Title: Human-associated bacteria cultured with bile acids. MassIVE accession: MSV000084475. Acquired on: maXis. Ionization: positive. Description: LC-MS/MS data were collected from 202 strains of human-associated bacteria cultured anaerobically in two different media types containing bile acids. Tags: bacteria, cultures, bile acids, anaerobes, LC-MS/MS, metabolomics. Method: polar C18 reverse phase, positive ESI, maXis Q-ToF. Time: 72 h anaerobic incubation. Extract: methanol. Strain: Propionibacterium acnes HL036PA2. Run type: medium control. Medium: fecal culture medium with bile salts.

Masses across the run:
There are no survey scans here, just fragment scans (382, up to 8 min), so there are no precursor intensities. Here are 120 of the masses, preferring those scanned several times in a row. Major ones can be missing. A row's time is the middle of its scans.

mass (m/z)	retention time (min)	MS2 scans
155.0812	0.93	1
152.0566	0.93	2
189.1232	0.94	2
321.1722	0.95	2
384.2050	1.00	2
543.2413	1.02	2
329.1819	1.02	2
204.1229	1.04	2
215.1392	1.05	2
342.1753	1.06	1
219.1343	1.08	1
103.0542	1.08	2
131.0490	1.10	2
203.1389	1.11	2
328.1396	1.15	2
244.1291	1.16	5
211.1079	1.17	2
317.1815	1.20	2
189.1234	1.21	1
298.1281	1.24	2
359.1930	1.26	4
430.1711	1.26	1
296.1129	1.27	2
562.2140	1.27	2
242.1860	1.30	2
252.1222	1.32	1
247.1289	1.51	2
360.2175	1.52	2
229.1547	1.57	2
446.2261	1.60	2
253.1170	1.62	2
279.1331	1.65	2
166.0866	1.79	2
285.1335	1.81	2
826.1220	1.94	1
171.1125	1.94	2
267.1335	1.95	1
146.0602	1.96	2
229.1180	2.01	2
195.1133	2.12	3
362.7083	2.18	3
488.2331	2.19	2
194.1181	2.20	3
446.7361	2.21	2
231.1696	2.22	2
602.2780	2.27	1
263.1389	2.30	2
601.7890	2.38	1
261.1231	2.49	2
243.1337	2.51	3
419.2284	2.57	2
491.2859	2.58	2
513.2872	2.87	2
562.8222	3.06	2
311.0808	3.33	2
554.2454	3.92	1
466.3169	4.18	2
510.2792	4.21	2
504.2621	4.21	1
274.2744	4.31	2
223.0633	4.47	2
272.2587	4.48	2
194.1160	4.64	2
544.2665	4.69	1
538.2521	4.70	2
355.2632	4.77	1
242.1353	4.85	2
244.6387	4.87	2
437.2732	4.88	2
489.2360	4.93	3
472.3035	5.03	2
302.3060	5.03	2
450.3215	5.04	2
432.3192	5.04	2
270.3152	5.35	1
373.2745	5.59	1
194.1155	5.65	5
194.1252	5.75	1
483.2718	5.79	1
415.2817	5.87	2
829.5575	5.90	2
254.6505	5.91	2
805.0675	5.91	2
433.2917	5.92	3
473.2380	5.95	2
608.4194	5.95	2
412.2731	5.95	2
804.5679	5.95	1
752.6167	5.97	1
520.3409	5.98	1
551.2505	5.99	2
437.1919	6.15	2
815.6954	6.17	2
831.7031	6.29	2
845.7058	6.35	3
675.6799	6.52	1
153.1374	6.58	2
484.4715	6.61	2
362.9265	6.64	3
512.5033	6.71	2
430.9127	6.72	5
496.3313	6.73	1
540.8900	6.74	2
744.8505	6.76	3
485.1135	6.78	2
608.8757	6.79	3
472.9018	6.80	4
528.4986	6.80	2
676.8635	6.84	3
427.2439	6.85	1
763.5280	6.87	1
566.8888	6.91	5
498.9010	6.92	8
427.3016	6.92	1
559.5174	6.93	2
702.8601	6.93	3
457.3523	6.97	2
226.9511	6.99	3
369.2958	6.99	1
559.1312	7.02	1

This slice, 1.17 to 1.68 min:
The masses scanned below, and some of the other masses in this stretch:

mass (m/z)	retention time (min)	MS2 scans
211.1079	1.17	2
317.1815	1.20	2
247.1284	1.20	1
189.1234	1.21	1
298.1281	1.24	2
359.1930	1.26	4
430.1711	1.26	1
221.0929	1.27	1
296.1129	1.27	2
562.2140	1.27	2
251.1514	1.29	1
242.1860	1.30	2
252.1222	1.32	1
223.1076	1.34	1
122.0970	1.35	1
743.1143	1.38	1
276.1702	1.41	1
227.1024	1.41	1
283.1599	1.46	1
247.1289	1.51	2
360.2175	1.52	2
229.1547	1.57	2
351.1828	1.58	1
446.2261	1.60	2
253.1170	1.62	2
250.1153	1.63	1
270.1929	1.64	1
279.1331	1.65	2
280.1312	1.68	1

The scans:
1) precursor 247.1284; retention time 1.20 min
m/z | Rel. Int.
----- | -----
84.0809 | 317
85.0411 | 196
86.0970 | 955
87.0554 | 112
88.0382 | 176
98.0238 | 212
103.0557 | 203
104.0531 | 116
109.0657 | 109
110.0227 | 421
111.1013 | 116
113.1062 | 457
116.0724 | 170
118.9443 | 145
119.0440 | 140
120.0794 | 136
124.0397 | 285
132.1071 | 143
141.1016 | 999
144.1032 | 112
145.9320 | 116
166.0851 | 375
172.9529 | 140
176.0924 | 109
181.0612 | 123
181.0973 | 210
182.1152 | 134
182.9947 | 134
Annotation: Assigned ions: 141.1016 C7H13N2O+, 86.0970 C5H12N+. Ion C10H19N2O5+, likely [M+H]+ of C10H18N2O5; structure open. (p = 0.77). Class: Carboxylic acids and derivatives.
Candidates for C10H18N2O5 [M+H]+, with the chance of each:
  0.22 aspartylleucine, CC(C)CC(NC(=O)C(N)CC(=O)O)C(=O)O
  0.09 Asp-Ile, CCC(C)C(NC(=O)C(N)CC(=O)O)C(=O)O
  0.04 Leu-Asp, CC(C)CC(N)C(=O)NC(CC(=O)O)C(=O)O
  0.04 2-[(2-amino-3-carboxypropanoyl)amino]hexanoic acid, CCCCC(NC(=O)C(N)CC(=O)O)C(=O)O
  0.61 none of these

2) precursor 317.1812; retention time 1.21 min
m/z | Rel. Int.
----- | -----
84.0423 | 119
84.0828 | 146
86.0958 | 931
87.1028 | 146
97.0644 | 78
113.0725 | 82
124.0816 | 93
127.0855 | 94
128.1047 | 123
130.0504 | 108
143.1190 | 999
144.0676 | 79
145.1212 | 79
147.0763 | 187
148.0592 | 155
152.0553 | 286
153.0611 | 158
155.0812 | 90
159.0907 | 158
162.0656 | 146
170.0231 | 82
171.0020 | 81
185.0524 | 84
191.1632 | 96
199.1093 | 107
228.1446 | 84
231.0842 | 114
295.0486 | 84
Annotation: Ion formula probably C13H25N4O5+. A better scan would help confirm this. (p = 0.73).
Candidates for C13H24N4O5 [M+H]+, with the chance of each:
  0.11 Gly-Leu-Gln, CC(C)CC(NC(=O)CN)C(=O)NC(CCC(N)=O)C(=O)O
  0.08 Gly-Ile-Gln, CCC(C)C(NC(=O)CN)C(=O)NC(CCC(N)=O)C(=O)O
  0.81 none of these

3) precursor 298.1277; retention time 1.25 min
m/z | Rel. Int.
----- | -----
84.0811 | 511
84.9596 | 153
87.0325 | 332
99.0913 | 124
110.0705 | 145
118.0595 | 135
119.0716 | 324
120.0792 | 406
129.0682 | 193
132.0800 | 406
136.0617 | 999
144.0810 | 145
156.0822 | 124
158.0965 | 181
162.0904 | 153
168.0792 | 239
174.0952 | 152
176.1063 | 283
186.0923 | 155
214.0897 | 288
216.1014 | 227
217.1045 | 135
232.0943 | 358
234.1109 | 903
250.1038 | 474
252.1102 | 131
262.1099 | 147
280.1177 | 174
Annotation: Precursor loses H2O to 280.1177, CH2O2 + H2O to 234.1109. Ion formula C14H20NO6+; adduct and structure open. A better scan would help confirm this.

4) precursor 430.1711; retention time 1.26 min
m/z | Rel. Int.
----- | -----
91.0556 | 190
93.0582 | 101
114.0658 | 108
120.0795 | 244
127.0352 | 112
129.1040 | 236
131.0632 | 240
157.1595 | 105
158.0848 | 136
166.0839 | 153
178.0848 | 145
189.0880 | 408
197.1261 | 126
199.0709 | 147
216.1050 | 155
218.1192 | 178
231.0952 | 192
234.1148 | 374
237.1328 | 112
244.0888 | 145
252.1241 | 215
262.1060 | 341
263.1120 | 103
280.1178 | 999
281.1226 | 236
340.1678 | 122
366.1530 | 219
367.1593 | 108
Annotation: Ion formula C19H28NO10+; adduct and structure open. A better scan would help confirm this.

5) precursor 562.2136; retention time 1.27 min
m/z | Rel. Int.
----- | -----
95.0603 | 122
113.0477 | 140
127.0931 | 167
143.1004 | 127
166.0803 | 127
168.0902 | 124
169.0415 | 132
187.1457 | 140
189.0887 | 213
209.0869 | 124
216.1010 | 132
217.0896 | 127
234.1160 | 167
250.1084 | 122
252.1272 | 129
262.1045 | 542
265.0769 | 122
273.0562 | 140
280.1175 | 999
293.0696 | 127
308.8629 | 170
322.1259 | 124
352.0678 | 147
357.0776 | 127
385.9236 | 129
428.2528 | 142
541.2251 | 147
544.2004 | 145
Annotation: Precursor loses H2O to 544.2004. Ion formula probably C24H36NO14+. A better scan would help confirm this. (p = 0.72)

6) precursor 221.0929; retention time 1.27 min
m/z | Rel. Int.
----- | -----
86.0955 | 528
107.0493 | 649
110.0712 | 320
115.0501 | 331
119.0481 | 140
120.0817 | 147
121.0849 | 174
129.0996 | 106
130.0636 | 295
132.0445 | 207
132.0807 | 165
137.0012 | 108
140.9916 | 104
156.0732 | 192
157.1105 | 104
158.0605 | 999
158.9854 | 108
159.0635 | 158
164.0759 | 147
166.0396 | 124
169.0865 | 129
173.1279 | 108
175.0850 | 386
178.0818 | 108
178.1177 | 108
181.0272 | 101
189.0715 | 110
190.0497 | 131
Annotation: Precursor loses CH5N to 190.0497. Fragment formulas: 158.0605 C10H8NO+, 132.0445 C8H6NO+, 115.0501 C4H7N2O2+, 107.0493 C7H7O+. Ion formula probably C11H13N2O3+.

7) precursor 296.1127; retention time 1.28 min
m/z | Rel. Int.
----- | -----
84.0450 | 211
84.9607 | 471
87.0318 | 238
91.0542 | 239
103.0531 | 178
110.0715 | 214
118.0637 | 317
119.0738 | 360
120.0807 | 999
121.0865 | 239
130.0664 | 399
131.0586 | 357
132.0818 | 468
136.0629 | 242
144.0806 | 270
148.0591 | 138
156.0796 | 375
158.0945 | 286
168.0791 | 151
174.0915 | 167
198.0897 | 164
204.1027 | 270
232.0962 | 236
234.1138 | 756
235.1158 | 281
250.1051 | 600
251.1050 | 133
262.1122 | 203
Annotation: Precursor loses CH2O2 + H2O to 232.0962, C6H8O6 to 120.0807. Ion C14H18NO6+, likely [M+H]+ of C14H17NO6; structure open. (p = 0.86).
Candidates for C14H17NO6 [M+H]+, with the chance of each:
  0.19 2-[[(1R)-1-carboxy-2-phenylethyl]amino]pentanedioic acid, O=C(O)CCC(NC(Cc1ccccc1)C(=O)O)C(=O)O
  0.81 none of these

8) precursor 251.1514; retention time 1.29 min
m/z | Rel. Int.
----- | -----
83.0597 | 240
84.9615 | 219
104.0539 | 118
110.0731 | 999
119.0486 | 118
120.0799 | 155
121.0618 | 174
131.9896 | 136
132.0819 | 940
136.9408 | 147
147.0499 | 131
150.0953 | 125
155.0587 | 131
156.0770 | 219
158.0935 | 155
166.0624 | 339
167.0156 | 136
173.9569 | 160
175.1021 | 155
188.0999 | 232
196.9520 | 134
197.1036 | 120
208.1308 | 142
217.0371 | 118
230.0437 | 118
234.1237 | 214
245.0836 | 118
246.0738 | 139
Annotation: Precursor loses NH3 to 234.1237. Ion formula probably C12H19N4O2+. A better scan would help confirm this.

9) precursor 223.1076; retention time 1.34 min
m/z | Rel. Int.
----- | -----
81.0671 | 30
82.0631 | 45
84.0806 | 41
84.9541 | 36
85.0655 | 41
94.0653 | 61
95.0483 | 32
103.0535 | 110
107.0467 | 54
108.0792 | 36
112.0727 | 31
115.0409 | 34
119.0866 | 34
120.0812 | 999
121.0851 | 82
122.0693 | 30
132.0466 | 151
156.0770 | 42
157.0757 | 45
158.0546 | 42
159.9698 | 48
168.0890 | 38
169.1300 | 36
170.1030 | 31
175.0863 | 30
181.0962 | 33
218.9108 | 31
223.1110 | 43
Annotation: Assigned ions: 157.0757 C10H9N2+, 120.0812 C8H10N+, 103.0535 C8H7+, 94.0653 C6H8N+. Ion C11H15N2O3+, likely [M+H]+ of C11H14N2O3; structure open. (p = 0.83) Class: Carboxylic acids and derivatives.

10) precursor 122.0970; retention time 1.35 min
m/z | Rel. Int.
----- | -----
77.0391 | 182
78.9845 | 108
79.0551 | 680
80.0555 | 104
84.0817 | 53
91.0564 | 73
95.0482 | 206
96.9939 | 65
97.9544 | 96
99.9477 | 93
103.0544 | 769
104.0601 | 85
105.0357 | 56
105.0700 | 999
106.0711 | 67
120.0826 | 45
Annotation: Precursor loses NH3 to 105.0700, C2H7N to 77.0391. Tentative formulas, best first: C8H12N+, score 0.70. If C8H12N+: peaks explained: 105.0700 C8H9+, 79.0551 C6H7+. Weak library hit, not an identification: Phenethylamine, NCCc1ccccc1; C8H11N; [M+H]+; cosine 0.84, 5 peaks.

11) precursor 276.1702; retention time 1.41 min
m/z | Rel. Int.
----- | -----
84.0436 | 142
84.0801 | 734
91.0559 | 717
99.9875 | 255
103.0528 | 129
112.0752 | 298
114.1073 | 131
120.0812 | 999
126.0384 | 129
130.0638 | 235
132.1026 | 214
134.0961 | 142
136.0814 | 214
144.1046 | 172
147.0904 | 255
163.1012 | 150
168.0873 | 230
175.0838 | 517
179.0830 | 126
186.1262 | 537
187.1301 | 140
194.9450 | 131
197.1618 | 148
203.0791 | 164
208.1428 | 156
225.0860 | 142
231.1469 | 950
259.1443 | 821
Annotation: Precursor loses NH3 to 259.1443. Assigned product ions: 259.1443 C15H19N2O2+, 120.0812 C8H10N+, 84.0801 C5H10N+. Ion C15H22N3O2+, likely [M+H]+ of C15H21N3O2; structure open.

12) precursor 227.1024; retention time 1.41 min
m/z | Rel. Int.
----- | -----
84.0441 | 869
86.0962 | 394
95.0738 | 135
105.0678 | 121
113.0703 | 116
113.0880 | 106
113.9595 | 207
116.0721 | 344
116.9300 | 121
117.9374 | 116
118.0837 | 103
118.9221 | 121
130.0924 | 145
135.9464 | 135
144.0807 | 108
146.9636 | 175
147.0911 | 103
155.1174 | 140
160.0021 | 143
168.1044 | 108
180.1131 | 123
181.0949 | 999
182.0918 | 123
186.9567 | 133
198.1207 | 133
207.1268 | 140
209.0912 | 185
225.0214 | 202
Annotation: Precursor loses H2O to 209.0912. Assigned product ions: 209.0912 C10H13N2O3+, 155.1174 C8H15N2O+, 147.0911 C9H11N2+, 113.0703 C5H9N2O+, 86.0962 C5H12N+, 84.0441 C4H6NO+. Ion C10H15N2O4+, likely [M+H]+ of C10H14N2O4; structure open.

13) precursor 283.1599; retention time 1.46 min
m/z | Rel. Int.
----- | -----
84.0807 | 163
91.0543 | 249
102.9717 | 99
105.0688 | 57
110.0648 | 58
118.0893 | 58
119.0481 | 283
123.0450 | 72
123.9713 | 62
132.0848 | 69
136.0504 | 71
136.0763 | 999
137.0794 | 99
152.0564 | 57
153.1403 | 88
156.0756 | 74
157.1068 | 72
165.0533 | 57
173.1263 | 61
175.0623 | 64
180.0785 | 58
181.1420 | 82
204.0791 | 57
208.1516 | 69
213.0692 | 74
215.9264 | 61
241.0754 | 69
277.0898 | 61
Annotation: Small ions: 136.0763 C8H10NO+, 84.0807 C5H10N+.

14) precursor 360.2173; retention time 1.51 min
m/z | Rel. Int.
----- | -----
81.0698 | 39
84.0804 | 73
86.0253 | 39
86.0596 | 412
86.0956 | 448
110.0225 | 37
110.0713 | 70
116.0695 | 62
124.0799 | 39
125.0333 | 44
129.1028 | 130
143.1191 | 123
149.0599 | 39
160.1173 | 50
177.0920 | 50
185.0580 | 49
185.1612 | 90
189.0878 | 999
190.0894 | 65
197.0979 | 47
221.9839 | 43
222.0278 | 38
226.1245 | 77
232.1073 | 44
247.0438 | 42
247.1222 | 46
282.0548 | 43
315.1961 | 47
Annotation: Ion formula probably C21H30NO4+. A better scan would help confirm this. Some main peaks are unassigned, so the spectrum may be mixed.

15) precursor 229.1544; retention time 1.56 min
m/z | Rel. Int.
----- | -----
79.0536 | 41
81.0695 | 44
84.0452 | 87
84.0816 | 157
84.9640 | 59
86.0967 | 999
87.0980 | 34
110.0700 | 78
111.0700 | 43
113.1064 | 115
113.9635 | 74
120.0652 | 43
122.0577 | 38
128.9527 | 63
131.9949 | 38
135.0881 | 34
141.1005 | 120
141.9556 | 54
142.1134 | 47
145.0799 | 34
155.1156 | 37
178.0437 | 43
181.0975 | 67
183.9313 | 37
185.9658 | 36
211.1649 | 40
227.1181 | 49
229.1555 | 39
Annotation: Assigned product ions: 113.1064 C6H13N2+, 86.0967 C5H12N+, 84.0816 C5H10N+. Ion formula probably C11H21N2O3+. (p = 0.55) Class: Carboxylic acids and derivatives.

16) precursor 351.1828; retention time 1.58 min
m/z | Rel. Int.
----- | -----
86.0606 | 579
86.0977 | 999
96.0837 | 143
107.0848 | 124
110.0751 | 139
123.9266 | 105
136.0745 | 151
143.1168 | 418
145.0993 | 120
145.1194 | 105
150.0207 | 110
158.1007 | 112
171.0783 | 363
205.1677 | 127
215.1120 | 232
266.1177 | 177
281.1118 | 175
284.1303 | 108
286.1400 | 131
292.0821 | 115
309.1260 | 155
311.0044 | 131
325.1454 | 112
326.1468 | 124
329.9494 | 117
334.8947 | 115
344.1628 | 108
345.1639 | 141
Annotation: Ion formula probably C19H28ClN2O2+. A better scan would help confirm this. Some main peaks are unassigned, so the spectrum may be mixed.

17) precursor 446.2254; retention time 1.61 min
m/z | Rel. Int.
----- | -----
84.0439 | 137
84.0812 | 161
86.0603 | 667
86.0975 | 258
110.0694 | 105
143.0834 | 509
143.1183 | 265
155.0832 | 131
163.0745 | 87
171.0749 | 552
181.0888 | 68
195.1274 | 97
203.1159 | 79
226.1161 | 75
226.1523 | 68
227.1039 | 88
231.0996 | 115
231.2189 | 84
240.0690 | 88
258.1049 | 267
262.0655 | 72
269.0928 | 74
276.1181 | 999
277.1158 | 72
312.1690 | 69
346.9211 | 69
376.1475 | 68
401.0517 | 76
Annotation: Ion C18H32N5O8+, likely [M+H]+ of C18H31N5O8; structure open. A better scan would help confirm this. (p = 0.91).
Candidates for C18H31N5O8 [M+H]+, with the chance of each:
  0.07 CC(C)CC(NC(=O)CN)C(=O)N1CC(O)CC1C(=O)NCC(=O)NC(CO)C(=O)O (in silico)
  0.03 CCC(C)C(NC(=O)CN)C(=O)N1CC(O)CC1C(=O)NCC(=O)NC(CO)C(=O)O (in silico)
  0.90 none of these

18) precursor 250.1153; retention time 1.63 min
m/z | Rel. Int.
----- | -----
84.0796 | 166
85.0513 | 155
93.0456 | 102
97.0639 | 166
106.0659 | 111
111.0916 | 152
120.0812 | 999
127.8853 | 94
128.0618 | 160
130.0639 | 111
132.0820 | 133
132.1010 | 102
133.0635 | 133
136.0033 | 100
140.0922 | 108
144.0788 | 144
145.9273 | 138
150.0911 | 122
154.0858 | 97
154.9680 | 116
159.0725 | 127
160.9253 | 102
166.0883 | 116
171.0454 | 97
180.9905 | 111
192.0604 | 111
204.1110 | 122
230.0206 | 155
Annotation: Ion formula probably C10H17N3NaO3+. Another ion of the same compound would help confirm this. (p = 0.69)

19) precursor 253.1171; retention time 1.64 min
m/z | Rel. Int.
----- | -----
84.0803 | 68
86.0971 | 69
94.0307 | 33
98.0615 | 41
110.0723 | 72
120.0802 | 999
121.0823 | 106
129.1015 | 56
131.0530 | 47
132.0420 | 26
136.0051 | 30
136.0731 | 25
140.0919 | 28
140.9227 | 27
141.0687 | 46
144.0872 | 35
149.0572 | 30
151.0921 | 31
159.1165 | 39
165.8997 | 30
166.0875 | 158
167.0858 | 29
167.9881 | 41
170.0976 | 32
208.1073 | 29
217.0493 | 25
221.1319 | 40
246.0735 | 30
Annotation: Tentatively Ser-phe, NC(CO)C(=O)NC(Cc1ccccc1)C(=O)O or a related isomer (C12H16N2O4, [M+H]+). A better scan would help confirm this. (p = 0.69).
Candidates for C12H16N2O4 [M+H]+, with the chance of each:
  0.11 Ser-phe, NC(CO)C(=O)NC(Cc1ccccc1)C(=O)O
  0.06 H-Phe-Ser-OH, NC(Cc1ccccc1)C(=O)NC(CO)C(=O)O
  0.83 none of these

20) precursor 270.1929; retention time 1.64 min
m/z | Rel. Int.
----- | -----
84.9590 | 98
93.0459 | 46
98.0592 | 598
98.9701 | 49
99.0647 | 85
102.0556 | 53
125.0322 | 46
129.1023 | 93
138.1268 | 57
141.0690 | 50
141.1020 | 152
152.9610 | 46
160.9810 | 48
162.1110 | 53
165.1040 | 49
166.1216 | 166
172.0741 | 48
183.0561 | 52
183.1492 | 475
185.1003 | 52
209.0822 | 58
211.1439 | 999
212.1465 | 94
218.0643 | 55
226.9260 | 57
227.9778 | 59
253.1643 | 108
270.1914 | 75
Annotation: Assigned product ions: 211.1439 C11H19N2O2+, 98.0592 C5H8NO+. Tentatively cyclo(L-Leu-Arg), CC(C)CC1NC(=O)C(CCCNC(=N)N)NC1=O or a related isomer (C12H23N5O2, [M+H]+). (p = 0.57) Class: Carboxylic acids and derivatives.

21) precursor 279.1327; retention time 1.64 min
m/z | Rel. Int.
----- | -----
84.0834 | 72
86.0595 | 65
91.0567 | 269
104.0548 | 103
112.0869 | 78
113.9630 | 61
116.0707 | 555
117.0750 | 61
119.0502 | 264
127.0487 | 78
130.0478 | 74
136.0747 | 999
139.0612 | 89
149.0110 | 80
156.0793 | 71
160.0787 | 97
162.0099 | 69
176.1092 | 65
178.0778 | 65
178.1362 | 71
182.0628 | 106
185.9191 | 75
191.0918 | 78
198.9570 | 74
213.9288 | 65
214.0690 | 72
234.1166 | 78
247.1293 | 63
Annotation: Ion formula C14H19N2O4+; adduct and structure open. A better scan would help confirm this.

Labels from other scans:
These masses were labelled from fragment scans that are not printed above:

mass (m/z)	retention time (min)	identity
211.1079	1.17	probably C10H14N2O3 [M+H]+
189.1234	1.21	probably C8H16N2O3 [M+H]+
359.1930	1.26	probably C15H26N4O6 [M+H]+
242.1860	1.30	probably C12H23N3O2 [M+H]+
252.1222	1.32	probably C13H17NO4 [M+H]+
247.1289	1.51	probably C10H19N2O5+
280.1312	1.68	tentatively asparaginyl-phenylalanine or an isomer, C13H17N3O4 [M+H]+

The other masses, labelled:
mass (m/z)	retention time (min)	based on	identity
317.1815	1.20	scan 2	tentatively C13H25N4O5+
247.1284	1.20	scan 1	probably C10H18N2O5 [M+H]+
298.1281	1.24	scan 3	probably C14H20NO6+
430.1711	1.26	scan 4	probably C19H28NO10+
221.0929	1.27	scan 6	tentatively C11H13N2O3+
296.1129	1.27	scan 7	probably C14H17NO6 [M+H]+
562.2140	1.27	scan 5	tentatively C24H36NO14+
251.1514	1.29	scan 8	tentatively C12H19N4O2+
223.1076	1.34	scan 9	probably C11H14N2O3 [M+H]+
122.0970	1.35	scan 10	unknown
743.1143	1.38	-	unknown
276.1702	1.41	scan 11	probably C15H21N3O2 [M+H]+
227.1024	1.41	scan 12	probably C10H14N2O4 [M+H]+
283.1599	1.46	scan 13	unknown
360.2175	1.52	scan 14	tentatively C21H30NO4+ (the spectrum may be mixed)
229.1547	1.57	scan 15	tentatively C11H21N2O3+
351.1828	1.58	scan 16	tentatively C19H28ClN2O2+ (the spectrum may be mixed)
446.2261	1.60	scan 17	probably C18H31N5O8 [M+H]+
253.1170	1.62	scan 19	tentatively Ser-phe or an isomer, C12H16N2O4 [M+H]+
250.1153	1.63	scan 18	tentatively C10H17N3NaO3+
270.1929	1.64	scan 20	tentatively cyclo(L-Leu-Arg) or an isomer, C12H23N5O2 [M+H]+
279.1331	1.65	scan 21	probably C14H19N2O4+